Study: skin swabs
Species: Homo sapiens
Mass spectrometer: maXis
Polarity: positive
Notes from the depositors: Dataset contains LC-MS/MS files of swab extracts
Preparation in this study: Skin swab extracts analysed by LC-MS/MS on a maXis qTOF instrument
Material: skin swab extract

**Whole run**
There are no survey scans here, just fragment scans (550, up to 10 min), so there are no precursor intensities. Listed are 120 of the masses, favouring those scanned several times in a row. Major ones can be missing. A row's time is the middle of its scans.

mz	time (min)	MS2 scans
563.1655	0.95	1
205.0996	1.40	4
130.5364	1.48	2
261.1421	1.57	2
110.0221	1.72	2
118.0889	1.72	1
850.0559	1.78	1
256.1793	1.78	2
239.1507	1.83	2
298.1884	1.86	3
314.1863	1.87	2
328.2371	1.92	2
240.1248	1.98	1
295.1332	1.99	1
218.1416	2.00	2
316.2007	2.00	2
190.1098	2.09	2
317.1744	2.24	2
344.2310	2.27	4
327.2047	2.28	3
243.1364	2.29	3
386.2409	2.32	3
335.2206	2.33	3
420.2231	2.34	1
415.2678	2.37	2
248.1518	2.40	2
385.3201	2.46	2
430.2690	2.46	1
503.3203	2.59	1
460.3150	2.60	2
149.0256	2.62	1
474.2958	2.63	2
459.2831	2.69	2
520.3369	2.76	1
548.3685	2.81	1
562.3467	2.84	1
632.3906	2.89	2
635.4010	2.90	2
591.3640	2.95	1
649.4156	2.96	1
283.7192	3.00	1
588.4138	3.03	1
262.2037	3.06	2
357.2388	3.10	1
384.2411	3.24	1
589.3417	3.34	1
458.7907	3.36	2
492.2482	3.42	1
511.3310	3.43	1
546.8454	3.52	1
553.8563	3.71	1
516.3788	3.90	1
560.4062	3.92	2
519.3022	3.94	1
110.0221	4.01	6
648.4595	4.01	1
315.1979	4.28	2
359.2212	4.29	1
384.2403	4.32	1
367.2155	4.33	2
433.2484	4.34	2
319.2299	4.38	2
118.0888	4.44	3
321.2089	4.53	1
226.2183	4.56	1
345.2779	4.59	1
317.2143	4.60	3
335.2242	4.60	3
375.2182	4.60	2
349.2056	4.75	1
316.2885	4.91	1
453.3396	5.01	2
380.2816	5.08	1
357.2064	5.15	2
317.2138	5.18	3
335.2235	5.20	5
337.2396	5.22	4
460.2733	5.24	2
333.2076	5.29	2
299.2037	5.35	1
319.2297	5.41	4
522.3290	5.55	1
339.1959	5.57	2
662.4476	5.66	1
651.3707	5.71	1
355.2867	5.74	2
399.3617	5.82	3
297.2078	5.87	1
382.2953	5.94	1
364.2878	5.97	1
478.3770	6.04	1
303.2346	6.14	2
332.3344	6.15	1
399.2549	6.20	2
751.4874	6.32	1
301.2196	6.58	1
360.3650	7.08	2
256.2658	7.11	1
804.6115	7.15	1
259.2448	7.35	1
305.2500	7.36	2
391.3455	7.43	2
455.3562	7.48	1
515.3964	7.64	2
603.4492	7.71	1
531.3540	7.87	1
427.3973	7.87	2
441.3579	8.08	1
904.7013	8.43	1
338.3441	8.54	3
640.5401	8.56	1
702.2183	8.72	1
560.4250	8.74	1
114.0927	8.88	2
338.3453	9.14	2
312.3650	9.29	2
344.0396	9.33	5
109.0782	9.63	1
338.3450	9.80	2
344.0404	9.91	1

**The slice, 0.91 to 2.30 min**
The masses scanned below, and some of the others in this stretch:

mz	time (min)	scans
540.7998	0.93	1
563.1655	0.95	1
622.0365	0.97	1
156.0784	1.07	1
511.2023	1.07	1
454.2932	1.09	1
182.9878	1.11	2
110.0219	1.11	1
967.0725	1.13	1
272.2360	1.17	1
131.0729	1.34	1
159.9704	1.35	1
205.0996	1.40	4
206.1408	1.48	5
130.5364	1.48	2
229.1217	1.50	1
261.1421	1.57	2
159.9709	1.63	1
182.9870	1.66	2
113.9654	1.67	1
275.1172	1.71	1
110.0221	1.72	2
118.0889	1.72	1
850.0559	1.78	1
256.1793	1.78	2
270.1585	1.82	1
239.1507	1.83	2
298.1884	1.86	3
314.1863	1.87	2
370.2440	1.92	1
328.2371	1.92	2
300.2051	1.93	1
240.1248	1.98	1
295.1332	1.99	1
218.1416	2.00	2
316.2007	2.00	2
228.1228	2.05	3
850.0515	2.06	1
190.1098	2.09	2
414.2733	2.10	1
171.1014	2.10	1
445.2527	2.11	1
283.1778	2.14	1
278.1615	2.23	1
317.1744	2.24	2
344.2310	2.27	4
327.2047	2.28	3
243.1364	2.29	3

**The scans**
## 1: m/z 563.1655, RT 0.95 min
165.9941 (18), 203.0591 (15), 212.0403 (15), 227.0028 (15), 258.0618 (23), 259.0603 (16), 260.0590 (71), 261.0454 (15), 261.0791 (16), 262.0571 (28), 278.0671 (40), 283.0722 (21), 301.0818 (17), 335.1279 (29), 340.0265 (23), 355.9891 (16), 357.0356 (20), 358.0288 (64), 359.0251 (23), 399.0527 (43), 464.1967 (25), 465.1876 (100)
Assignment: Precursor loses H3PO4 to 465.1876. Candidate ion formulas, none certain: C22H32N2O13P+ 0.09.

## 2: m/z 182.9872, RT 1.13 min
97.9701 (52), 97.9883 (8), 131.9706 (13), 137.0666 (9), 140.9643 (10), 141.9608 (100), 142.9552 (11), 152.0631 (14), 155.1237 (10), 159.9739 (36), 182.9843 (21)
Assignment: Reads as iron adduct ion (FeC5H7N2O2+). Estimated probability 0.70.

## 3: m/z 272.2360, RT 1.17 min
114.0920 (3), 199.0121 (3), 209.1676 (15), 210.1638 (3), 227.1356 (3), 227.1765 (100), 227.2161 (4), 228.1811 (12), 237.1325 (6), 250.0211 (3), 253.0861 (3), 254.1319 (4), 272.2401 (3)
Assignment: Precursor loses C2H7N to 227.1765. Candidate ion formulas, none certain: C19H30N+ 0.18.

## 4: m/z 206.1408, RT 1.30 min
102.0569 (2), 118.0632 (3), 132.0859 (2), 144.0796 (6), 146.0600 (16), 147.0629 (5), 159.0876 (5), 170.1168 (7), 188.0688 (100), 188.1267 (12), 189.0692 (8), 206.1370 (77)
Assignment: Composition C9H20NO4+; not identified further. Much of the strong signal is not assigned to this ion.

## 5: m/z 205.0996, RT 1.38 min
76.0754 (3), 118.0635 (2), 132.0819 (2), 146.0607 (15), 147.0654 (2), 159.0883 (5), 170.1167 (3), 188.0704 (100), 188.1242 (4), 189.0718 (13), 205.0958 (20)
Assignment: Likely Tryptophan, NC(Cc1c[nH]c2ccccc12)C(=O)O (C11H12N2O2, [M+H]+). Estimated probability 0.83. Likely class: Indoles and derivatives.
Peaks: 146.0607 C9H8NO+ (C2H5NO lost); 188.0704 C11H10NO2+ (NH3 lost); 205.0958 C11H13N2O2+ precursor
Chance of each structure for C11H12N2O2 [M+H]+: 83% Tryptophan, NC(Cc1c[nH]c2ccccc12)C(=O)O; 17% something else

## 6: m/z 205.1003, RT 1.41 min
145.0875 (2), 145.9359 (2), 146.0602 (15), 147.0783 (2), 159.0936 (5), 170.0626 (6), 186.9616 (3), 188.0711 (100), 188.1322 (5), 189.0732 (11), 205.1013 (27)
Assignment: Ion formula probably C16H13+. Possibly formed in the source.

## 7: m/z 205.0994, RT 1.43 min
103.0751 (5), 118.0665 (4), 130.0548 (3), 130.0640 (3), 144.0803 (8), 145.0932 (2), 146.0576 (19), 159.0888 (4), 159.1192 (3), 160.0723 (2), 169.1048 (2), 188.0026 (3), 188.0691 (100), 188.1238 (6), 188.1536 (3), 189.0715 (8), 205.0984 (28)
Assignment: [M+H]+ of C11H12N2O2; best candidate, uncertain: Tryptophan, NC(Cc1c[nH]c2ccccc12)C(=O)O. A better scan would help confirm this. Estimated probability 0.60.
Peaks: 118.0665 C8H8N+ (C3H5NO2 lost); 144.0803 C10H10N+ (CH3NO2 lost); 188.0691 C11H10NO2+ (NH3 lost); 205.0984 C11H13N2O2+ precursor
Chance of each structure for C11H12N2O2 [M+H]+: 60% Tryptophan, NC(Cc1c[nH]c2ccccc12)C(=O)O; 40% something else

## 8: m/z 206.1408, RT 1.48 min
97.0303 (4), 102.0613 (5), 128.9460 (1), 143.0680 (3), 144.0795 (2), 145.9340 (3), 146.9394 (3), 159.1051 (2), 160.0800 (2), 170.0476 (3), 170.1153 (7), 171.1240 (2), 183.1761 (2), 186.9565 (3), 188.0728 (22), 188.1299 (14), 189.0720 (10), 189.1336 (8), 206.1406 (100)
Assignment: Composition C9H20NO4+; not identified further. A better scan would help confirm this.

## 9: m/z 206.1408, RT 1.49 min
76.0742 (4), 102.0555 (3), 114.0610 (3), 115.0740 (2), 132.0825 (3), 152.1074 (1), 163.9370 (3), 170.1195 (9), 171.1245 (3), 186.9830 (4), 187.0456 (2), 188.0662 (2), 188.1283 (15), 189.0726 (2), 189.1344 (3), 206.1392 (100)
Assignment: [M+H]+ of C9H19NO4; a weak lead is Dexpanthenol, CC(C)(CO)C(O)C(=O)NCCCO or something close to it.

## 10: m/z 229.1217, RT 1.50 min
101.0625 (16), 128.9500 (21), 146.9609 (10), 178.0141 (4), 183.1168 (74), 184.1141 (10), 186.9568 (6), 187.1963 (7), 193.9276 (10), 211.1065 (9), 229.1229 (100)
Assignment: Ion formula probably C15H17O2+.

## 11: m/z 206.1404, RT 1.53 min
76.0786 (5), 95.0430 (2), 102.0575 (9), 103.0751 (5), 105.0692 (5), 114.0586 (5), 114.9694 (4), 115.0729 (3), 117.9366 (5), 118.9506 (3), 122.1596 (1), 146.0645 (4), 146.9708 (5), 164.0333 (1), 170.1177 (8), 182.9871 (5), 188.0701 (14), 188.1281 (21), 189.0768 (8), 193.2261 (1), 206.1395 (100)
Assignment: Ion formula probably C9H20NO4+.

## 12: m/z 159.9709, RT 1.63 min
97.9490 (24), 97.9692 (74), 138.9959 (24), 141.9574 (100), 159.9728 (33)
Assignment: Ion formula probably C4H2NO4S+. A better scan would help confirm this. Estimated probability 0.78.
Peaks: 97.9692 C3NOS+ (CH2O3 lost); 141.9574 C4NO3S+ (H2O lost)

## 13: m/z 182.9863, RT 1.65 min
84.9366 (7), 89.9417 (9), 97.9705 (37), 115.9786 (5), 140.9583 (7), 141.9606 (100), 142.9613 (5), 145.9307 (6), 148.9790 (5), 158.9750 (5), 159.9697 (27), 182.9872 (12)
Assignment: Likely inorganic or metal-containing ion. Estimated probability 0.80.

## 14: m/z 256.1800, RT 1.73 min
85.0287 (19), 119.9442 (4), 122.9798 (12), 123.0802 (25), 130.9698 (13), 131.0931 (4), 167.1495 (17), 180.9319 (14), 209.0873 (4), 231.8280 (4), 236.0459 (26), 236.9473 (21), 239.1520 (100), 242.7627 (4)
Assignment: Precursor loses NH3 to 239.1520. Candidate ion formulas, none certain: C16H22N3+ 0.68. The first would be C16H21N3 as [M+H]+.

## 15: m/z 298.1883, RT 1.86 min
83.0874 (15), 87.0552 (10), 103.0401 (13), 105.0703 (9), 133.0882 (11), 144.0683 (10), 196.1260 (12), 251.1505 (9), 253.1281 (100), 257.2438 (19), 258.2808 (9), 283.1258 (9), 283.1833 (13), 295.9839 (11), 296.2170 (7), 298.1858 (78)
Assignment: Precursor loses C2H7N to 253.1281. Small ions: 87.0552 C3H7N2O+.

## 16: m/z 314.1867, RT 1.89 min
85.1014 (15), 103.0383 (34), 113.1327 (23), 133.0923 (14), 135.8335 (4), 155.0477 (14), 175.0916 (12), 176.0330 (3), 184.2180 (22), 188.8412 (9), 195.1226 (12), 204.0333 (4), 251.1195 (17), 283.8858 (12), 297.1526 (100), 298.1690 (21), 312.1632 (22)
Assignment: Small ions: 113.1327 C8H17+, 103.0383 C4H7O3+, 85.1014 C6H13+.

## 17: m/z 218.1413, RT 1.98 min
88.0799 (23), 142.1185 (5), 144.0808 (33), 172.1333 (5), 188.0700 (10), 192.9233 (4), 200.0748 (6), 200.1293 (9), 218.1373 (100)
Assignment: Ion formula probably C10H20NO4+. A better scan would help confirm this.

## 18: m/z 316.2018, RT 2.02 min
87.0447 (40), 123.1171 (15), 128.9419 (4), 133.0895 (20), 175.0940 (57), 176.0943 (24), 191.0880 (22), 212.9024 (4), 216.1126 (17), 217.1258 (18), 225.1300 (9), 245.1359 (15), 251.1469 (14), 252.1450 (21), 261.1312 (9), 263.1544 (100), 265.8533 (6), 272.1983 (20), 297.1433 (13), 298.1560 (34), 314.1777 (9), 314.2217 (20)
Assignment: Small ions: 123.1171 C9H15+, 87.0447 C4H7O2+.

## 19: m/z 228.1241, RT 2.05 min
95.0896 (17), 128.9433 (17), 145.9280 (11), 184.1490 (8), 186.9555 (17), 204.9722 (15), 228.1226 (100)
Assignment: Ion formula probably C11H18NO4+. A better scan would help confirm this.

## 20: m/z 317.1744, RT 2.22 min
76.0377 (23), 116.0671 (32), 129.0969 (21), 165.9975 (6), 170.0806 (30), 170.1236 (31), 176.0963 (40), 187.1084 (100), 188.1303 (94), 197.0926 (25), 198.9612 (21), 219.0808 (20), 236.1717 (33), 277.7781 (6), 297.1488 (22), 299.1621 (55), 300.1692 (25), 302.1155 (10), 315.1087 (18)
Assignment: Ion formula probably C14H25N2O6+. A better scan would help confirm this. Estimated probability 0.58.
Peaks: 76.0377 C2H6NO2+; 170.0806 C8H12NO3+; 187.1084 C8H15N2O3+; 197.0926 C9H13N2O3+; 299.1621 C14H23N2O5+ (H2O lost)

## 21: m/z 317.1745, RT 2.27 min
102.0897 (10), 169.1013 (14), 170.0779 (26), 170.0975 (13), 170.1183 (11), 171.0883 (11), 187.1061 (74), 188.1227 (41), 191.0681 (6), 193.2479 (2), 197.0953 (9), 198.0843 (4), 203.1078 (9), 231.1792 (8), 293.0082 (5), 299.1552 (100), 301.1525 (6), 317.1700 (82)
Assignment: Ion formula probably C14H25N2O6+. A better scan would help confirm this.

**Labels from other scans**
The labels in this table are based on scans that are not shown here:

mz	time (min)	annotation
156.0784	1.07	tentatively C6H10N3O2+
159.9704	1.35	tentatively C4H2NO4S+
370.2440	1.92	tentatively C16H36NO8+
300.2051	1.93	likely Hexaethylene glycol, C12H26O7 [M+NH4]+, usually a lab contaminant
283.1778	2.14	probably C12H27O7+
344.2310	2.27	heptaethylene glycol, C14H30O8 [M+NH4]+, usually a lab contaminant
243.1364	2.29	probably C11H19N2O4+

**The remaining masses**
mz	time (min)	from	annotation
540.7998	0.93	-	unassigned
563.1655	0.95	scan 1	unassigned
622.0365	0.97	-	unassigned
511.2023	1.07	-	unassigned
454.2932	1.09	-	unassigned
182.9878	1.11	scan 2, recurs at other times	probably an iron adduct ion (perhaps background, or a peak's tail)
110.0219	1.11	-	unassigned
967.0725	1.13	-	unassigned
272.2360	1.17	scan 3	unassigned
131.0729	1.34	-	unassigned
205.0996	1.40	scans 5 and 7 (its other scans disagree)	likely Tryptophan, C11H12N2O2 [M+H]+
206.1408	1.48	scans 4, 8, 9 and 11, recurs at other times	tentatively Dexpanthenol or an isomer, C9H19NO4 [M+H]+ (perhaps background, or a peak's tail)
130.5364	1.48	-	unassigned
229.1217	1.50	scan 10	tentatively C15H17O2+
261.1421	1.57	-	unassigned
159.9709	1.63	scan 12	tentatively C4H2NO4S+
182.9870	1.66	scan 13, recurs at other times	probably an inorganic or metal-containing ion (perhaps background, or a peak's tail)
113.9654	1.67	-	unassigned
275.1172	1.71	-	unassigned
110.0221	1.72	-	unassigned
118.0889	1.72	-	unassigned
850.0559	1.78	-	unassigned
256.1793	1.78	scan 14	unassigned
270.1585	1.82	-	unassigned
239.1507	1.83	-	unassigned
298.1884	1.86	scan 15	unassigned
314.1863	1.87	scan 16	unassigned
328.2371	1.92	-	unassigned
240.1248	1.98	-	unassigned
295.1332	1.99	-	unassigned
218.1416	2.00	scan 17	tentatively C10H20NO4+
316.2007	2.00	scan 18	unassigned
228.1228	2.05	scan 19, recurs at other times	tentatively C11H18NO4+ (perhaps background, or a peak's tail)
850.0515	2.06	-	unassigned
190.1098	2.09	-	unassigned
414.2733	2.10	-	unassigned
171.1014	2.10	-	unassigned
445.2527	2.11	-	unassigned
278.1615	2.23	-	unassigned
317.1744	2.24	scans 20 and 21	tentatively C14H25N2O6+
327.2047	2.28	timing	probably [M+H]+ of the molecule that gives 344.2310 (heptaethylene glycol), usually a lab contaminant

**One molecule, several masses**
- At 2.27 min, 2 masses probably come from one molecule, heptaethylene glycol (C14H30O8), usually a lab contaminant: 344.2310 [M+NH4]+ and 327.2047 [M+H]+.